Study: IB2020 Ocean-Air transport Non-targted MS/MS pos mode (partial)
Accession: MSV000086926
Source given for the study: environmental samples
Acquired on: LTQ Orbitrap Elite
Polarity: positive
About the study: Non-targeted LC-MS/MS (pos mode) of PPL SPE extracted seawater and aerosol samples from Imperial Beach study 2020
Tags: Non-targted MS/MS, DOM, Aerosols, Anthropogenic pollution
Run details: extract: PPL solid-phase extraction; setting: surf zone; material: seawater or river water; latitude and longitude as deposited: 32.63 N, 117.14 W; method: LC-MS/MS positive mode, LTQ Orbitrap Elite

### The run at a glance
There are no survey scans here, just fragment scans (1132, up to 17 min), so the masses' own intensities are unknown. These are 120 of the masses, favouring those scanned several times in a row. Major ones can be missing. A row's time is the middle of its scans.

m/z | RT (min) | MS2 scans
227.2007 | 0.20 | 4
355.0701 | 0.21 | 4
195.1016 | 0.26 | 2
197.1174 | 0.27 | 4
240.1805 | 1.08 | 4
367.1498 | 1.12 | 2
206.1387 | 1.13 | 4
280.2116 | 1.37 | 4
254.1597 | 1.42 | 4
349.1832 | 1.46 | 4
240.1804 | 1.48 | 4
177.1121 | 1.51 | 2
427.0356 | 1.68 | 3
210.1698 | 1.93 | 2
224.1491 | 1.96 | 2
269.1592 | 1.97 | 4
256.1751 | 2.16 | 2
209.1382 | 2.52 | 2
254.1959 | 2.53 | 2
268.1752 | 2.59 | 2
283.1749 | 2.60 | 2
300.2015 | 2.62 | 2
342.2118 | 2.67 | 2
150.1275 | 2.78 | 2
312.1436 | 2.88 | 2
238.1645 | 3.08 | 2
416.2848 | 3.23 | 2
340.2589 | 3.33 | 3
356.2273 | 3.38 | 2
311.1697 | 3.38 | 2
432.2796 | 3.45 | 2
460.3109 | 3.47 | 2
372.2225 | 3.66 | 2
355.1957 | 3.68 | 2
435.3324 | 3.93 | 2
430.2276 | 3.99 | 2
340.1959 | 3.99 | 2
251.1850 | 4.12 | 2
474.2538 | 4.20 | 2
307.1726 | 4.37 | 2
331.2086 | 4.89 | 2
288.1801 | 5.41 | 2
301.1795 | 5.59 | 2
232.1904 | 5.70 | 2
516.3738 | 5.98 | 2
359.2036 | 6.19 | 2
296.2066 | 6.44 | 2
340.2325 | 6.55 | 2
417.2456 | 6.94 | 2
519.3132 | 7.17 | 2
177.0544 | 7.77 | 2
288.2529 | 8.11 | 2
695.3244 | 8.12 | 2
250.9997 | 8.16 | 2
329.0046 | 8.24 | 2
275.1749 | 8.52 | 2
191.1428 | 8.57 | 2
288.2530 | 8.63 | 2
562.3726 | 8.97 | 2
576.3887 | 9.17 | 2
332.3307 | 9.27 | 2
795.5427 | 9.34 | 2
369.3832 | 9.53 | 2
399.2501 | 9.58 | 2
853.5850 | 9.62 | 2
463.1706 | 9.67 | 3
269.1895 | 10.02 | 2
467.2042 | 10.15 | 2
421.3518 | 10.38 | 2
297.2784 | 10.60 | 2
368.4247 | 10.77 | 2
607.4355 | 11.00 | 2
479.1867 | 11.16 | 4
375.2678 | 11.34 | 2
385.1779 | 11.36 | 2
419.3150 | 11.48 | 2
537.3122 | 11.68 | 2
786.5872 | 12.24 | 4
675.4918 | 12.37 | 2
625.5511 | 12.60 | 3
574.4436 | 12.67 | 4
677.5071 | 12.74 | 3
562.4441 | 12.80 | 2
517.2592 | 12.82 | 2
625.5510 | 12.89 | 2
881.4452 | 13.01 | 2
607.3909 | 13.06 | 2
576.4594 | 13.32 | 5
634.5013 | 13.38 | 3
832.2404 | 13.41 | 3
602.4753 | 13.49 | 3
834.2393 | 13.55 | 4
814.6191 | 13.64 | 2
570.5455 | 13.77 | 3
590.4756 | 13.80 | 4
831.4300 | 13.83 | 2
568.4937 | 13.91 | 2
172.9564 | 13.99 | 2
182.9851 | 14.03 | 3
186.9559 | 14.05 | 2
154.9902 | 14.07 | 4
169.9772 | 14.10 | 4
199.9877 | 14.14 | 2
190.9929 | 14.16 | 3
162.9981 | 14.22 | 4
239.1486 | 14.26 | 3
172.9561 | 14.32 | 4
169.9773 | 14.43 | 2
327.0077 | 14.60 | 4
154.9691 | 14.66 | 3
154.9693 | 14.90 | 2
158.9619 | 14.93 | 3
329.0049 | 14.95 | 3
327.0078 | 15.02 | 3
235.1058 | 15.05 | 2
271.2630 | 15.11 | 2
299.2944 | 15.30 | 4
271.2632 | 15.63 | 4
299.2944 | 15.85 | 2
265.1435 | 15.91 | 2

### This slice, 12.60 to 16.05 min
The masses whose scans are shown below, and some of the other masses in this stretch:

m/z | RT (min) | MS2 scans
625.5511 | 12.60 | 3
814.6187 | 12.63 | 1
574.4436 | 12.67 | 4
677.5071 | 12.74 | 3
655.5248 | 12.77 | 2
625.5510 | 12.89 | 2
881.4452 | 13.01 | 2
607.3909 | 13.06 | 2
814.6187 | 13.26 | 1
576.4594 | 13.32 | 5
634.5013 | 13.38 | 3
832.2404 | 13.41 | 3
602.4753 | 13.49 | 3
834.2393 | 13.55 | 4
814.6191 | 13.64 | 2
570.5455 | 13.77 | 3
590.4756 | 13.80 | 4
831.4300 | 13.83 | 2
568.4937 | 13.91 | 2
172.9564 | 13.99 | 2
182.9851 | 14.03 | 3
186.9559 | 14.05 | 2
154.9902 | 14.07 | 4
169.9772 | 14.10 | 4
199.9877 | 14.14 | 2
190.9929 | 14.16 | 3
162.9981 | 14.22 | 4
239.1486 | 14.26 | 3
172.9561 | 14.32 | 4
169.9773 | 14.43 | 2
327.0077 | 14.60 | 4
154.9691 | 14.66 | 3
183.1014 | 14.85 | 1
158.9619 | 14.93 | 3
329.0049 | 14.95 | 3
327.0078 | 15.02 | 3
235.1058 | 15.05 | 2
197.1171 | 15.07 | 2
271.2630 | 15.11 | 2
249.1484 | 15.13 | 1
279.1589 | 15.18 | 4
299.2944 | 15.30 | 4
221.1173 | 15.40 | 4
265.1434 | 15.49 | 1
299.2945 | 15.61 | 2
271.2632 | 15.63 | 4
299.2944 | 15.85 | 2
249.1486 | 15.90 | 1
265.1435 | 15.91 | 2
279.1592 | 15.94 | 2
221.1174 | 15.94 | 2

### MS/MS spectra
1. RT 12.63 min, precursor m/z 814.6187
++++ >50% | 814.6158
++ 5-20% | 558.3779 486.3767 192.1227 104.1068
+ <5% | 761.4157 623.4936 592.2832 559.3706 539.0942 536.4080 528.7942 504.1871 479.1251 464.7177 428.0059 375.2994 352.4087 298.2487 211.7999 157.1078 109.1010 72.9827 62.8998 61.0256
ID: By mass alone: 157.1078 C6H13N4O+, 109.1010 C8H13+, 104.1068 C5H14NO+. Commonly read as 104.1068 (choline), though other structures fit.

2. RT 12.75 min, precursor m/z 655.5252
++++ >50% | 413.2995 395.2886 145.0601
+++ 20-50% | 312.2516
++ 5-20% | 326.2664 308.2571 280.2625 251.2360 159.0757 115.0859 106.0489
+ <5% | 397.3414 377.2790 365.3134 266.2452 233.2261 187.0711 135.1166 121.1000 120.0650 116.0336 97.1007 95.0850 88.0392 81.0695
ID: Ion C37H71N2O7+, likely [M+H]+ of C37H70N2O7; structure open.
Peak assignments: m/z 413.2995 C22H41N2O5+; m/z 397.3414 C23H45N2O3+; m/z 395.2886 C22H39N2O4+; m/z 312.2516 C18H34NO3+; m/z 308.2571 C19H34NO2+; m/z 280.2625 C18H34NO+; m/z 251.2360 C17H31O+; m/z 233.2261 C17H29+; m/z 159.0757 C6H11N2O3+; m/z 145.0601 C5H9N2O3+; m/z 115.0859 C5H11N2O+; m/z 106.0489 C3H8NO3+

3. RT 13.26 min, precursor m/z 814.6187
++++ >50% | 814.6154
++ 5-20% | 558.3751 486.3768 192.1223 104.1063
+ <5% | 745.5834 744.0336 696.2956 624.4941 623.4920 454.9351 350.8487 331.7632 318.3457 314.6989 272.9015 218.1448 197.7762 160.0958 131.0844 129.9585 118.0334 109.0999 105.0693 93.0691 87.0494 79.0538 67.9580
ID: By mass alone: 160.0958 C7H14NO3+, 105.0693 C8H9+, 104.1063 C5H14NO+, 93.0691 C7H9+, 79.0538 C6H7+. Commonly read as 104.1063 (choline), though other structures fit.

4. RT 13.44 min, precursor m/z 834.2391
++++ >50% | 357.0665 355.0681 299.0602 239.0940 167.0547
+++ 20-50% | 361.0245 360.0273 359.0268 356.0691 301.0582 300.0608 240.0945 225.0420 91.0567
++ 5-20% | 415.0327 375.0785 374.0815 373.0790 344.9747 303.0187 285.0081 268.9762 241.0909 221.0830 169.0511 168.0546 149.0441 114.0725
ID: By mass alone: 168.0546 C10H6N3+, 149.0441 C5H9O5+.

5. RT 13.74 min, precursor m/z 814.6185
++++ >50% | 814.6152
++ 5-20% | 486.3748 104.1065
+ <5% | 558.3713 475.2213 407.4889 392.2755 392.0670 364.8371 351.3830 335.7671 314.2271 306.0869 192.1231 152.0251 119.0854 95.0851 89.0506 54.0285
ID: By mass alone: 119.0854 C9H11+, 104.1065 C5H14NO+, 95.0851 C7H11+. Commonly read as 104.1065 (choline), though other structures fit.

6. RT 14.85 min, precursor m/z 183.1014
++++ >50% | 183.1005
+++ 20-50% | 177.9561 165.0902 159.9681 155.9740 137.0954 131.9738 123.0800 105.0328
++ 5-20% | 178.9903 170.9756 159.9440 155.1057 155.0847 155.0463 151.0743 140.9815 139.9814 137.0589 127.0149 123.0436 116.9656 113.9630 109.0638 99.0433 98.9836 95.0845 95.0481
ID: Ion C10H15O3+, likely [M+H]+ of C10H14O3; structure open.

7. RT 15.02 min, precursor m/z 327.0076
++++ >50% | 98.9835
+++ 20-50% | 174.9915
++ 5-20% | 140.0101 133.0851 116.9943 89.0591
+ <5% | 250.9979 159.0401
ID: Best ion formula, uncertain: C9H19Cl3O4P+.

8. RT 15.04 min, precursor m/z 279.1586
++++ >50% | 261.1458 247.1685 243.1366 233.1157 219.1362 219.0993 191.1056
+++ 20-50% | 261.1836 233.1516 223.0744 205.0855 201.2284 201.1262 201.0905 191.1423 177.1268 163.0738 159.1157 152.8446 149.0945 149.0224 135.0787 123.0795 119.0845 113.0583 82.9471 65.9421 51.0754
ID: Composition C16H23O4+; not identified further.
Peak assignments: m/z 243.1366 C16H19O2+ (2 H2O lost); m/z 233.1516 C15H21O2+ (CH2O2 lost); m/z 233.1157 C14H17O3+ (C2H6O lost); m/z 219.1362 C14H19O2+ (C2H4O2 lost); m/z 205.0855 C12H13O3+ (C4H10O lost); m/z 201.1262 C14H17O+ (C2H6O3 lost); m/z 201.0905 C13H13O2+; m/z 191.1423 C13H19O+ (C3H4O3 lost); m/z 191.1056 C12H15O2+ (C4H8O2 lost); m/z 177.1268 C12H17O+; m/z 163.0738 C10H11O2+; m/z 159.1157 C12H15+; m/z 149.0945 C10H13O+; m/z 149.0224 C8H5O3+; m/z 123.0795 C8H11O+; m/z 119.0845 C9H11+; m/z 113.0583 C6H9O2+

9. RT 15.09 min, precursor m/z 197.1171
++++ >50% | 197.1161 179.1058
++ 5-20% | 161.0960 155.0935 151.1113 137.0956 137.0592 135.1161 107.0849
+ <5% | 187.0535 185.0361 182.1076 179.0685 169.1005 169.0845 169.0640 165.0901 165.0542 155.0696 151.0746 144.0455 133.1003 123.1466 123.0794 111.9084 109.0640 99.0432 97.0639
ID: Tentatively Loliolide, CC1(C)CC(O)CC2(C)OC(=O)C=C12 (C11H16O3, [M+H]+).
Peak assignments: m/z 197.1161 C11H17O3+ precursor; m/z 179.1058 C11H15O2+ (H2O lost); m/z 165.0901 C10H13O2+ (CH4O lost); m/z 161.0960 C11H13O+ (2 H2O lost); m/z 155.0696 C8H11O3+ (C3H6 lost); m/z 151.1113 C10H15O+ (CH2O2 lost); m/z 151.0746 C9H11O2+ (C2H6O lost); m/z 137.0956 C9H13O+ (C2H4O2 lost); m/z 137.0592 C8H9O2+ (C3H8O lost); m/z 135.1161 C10H15+ (CH2O3 lost); m/z 133.1003 C10H13+ (CH2O2 + H2O lost); m/z 123.0794 C8H11O+ (C3H6O2 lost); m/z 109.0640 C7H9O+ (C4H8O2 lost); m/z 107.0849 C8H11+ (C3H6O3 lost)
Chance of each structure for C11H16O3 [M+H]+: Loliolide, CC1(C)CC(O)CC2(C)OC(=O)C=C12 (0.60); not listed (0.40)

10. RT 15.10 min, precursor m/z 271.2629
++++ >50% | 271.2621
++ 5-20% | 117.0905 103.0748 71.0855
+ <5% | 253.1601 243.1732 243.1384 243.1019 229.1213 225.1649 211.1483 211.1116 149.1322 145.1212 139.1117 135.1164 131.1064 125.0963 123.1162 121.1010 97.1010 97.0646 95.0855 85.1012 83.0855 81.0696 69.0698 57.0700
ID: Likely Methyl hexadecanoate, CCCCCCCCCCCCCCCC(=O)OC or a close isomer (C17H34O2, [M+H]+).
Peak assignments: m/z 271.2621 C17H35O2+ precursor; m/z 149.1322 C11H17+; m/z 145.1212 C8H17O2+; m/z 139.1117 C9H15O+; m/z 135.1164 C10H15+; m/z 131.1064 C7H15O2+; m/z 125.0963 C8H13O+; m/z 123.1162 C9H15+; m/z 121.1010 C9H13+; m/z 117.0905 C6H13O2+; m/z 103.0748 C5H11O2+; m/z 97.1010 C7H13+; m/z 97.0646 C6H9O+; m/z 95.0855 C7H11+; m/z 85.1012 C6H13+; m/z 83.0855 C6H11+; m/z 81.0696 C6H9+; m/z 71.0855 C5H11+; m/z 69.0698 C5H9+; m/z 57.0700 C4H9+
Chance of each structure for C17H34O2 [M+H]+: Methyl hexadecanoate, CCCCCCCCCCCCCCCC(=O)OC (0.46); not listed (0.54)

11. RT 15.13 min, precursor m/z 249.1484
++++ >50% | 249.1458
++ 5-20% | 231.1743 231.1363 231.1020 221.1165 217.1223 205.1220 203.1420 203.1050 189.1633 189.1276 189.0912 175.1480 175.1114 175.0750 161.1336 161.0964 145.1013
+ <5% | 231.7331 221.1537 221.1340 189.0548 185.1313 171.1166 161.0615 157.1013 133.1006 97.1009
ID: Losses from the precursor: H2O to 231.1363, CH2O2 to 203.1420, C2H6O to 203.1050, C2H4O2 to 189.1276. By mass alone: 133.1006 C10H13+, 97.1009 C7H13+.

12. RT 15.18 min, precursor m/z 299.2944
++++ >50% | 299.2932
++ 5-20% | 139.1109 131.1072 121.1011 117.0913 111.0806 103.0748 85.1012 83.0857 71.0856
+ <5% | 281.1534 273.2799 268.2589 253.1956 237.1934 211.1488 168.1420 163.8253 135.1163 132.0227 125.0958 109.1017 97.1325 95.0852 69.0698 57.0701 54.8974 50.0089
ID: Ion C19H39O2+, likely [M+H]+ of C19H38O2; structure open.
Peak assignments: m/z 299.2932 C19H39O2+ precursor; m/z 139.1109 C9H15O+; m/z 135.1163 C10H15+; m/z 125.0958 C8H13O+; m/z 121.1011 C9H13+; m/z 117.0913 C6H13O2+; m/z 111.0806 C7H11O+; m/z 103.0748 C5H11O2+; m/z 95.0852 C7H11+; m/z 85.1012 C6H13+; m/z 83.0857 C6H11+; m/z 71.0856 C5H11+; m/z 69.0698 C5H9+; m/z 57.0701 C4H9+
Chance of each structure for C19H38O2 [M+H]+: Methyl stearate, CCCCCCCCCCCCCCCCCC(=O)OC (0.47); not listed (0.53)

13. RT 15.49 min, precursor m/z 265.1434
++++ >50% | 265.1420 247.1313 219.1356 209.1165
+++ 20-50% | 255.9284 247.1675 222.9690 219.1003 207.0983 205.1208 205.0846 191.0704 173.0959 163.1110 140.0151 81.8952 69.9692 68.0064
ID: Composition C15H21O4+; not identified further.

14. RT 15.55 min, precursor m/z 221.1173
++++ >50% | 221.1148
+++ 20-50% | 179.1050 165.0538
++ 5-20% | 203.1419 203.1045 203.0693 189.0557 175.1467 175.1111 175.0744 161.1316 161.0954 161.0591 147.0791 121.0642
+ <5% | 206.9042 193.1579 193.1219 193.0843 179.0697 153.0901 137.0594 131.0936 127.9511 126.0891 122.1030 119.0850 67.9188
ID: Ion C13H17O3+, likely [M+H]+ of C13H16O3; structure open.
Peak assignments: m/z 221.1148 C13H17O3+ precursor; m/z 193.1219 C12H17O2+ (CO lost); m/z 193.0843 C11H13O3+ (C2H4 lost); m/z 179.1050 C11H15O2+ (C2H2O lost); m/z 179.0697 C10H11O3+ (C3H6 lost); m/z 175.1111 C12H15O+ (CH2O2 lost); m/z 175.0744 C11H11O2+ (C2H6O lost); m/z 165.0538 C9H9O3+ (C4H8 lost); m/z 161.0954 C11H13O+ (C2H4O2 lost); m/z 161.0591 C10H9O2+ (C3H8O lost); m/z 153.0901 C9H13O2+ (C4H4O lost); m/z 147.0791 C10H11O+ (C3H6O2 lost); m/z 137.0594 C8H9O2+ (C5H8O lost); m/z 121.0642 C8H9O+; m/z 119.0850 C9H11+

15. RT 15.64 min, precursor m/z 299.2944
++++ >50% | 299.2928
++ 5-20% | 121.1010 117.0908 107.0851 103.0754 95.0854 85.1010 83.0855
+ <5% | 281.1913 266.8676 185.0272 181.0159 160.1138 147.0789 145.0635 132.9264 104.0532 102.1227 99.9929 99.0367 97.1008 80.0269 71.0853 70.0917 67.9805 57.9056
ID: Ion C19H39O2+, likely [M+H]+ of C19H38O2; structure open.

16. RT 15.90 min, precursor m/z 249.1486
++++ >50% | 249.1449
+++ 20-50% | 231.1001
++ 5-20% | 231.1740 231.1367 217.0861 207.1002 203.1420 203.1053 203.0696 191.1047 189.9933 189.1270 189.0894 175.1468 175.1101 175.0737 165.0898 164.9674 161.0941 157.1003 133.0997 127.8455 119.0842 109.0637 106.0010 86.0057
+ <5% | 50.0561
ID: Losses from the precursor: H2O to 231.1367, C3H6 to 207.1002, CH2O2 to 203.1420, C2H6O to 203.1053. By mass alone: 157.1003 C12H13+.

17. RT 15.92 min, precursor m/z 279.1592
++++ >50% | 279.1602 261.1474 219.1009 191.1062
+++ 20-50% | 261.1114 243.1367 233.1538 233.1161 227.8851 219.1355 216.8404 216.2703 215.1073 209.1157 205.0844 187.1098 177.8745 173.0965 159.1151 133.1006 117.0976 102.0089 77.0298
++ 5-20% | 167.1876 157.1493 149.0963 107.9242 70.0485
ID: Best ion formula, uncertain: C16H23O4+.

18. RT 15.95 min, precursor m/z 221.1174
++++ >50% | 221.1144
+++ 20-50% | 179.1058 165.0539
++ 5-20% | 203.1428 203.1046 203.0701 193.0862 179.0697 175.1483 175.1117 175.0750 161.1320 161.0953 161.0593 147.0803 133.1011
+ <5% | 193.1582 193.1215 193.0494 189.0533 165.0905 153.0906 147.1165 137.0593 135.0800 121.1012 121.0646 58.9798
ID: Losses from the precursor: C2H2O to 179.1058, CH2O2 to 175.1117, C4H8 to 165.0539, C2H4O2 to 161.0953. Candidate ion formulas, none certain: C13H17O3+ 0.86. Under C13H17O3+: fragments: 193.1215 C12H17O2+, 179.1058 C11H15O2+, 179.0697 C10H11O3+, 175.1117 C12H15O+, 175.0750 C11H11O2+, 165.0905 C10H13O2+, 165.0539 C9H9O3+, 161.0953 C11H13O+, 161.0593 C10H9O2+, 153.0906 C9H13O2+, 147.1165 C11H15+, 147.0803 C10H11O+, 137.0593 C8H9O2+, 135.0800 C9H11O+, 133.1011 C10H13+, 121.1012 C9H13+, 121.0646 C8H9O+.

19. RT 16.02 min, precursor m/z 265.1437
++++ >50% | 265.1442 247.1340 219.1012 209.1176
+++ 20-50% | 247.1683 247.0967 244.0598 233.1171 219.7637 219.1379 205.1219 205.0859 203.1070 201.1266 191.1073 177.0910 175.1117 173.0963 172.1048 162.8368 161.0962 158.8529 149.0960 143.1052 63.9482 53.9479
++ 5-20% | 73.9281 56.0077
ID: Best ion formula, uncertain: C15H21O4+.

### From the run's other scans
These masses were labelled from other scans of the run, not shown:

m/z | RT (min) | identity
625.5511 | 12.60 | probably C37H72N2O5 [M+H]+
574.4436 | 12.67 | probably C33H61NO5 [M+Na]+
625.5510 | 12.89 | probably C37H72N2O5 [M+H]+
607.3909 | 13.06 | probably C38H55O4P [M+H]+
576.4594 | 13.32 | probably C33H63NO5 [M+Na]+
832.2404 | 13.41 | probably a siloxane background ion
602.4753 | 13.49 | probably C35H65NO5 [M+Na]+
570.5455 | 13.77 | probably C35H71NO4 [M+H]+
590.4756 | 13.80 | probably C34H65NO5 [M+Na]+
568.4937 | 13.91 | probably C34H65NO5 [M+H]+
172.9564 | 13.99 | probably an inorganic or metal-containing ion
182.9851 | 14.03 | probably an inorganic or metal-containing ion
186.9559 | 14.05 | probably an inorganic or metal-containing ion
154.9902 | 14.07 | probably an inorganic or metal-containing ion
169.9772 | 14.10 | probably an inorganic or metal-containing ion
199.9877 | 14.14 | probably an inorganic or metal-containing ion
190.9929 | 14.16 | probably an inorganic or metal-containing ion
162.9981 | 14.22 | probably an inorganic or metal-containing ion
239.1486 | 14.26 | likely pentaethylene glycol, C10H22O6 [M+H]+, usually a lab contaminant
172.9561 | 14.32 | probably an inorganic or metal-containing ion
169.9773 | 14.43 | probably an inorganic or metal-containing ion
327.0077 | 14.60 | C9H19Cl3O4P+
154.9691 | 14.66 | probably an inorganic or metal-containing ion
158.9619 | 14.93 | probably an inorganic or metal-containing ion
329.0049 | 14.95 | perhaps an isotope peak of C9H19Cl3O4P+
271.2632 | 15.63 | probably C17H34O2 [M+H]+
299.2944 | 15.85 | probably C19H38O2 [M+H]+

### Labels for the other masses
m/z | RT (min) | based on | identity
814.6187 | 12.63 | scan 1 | unknown
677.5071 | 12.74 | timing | probably [M+Na]+ of the molecule that gives 655.5248 (C37H70N2O7)
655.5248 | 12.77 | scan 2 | probably C37H70N2O7 [M+H]+
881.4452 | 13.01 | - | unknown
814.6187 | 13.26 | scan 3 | unknown
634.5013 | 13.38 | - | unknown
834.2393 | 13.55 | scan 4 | unknown
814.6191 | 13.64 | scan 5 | unknown
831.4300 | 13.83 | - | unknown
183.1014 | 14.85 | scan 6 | probably C10H14O3 [M+H]+
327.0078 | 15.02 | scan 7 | tentatively C9H19Cl3O4P+
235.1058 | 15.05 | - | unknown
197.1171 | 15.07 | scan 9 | tentatively Loliolide, C11H16O3 [M+H]+
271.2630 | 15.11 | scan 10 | likely Methyl hexadecanoate or an isomer, C17H34O2 [M+H]+
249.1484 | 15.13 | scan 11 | unknown
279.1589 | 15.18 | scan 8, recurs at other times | C16H23O4+ (perhaps background, or a peak's tail)
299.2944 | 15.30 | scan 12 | probably C19H38O2 [M+H]+
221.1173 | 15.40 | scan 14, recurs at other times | probably C13H16O3 [M+H]+ (perhaps background, or a peak's tail)
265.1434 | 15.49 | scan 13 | probably C15H21O4+
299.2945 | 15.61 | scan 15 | probably C19H38O2 [M+H]+
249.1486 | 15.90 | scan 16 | unknown
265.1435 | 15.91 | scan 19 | tentatively C15H21O4+
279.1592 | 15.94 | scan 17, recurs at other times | tentatively C16H23O4+ (perhaps background, or a peak's tail)
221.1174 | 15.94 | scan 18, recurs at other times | unknown (perhaps background, or a peak's tail)

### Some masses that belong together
- At 12.77 min, 2 masses probably come from one molecule, C37H70N2O7: 655.5248 [M+H]+ and 677.5071 [M+Na]+.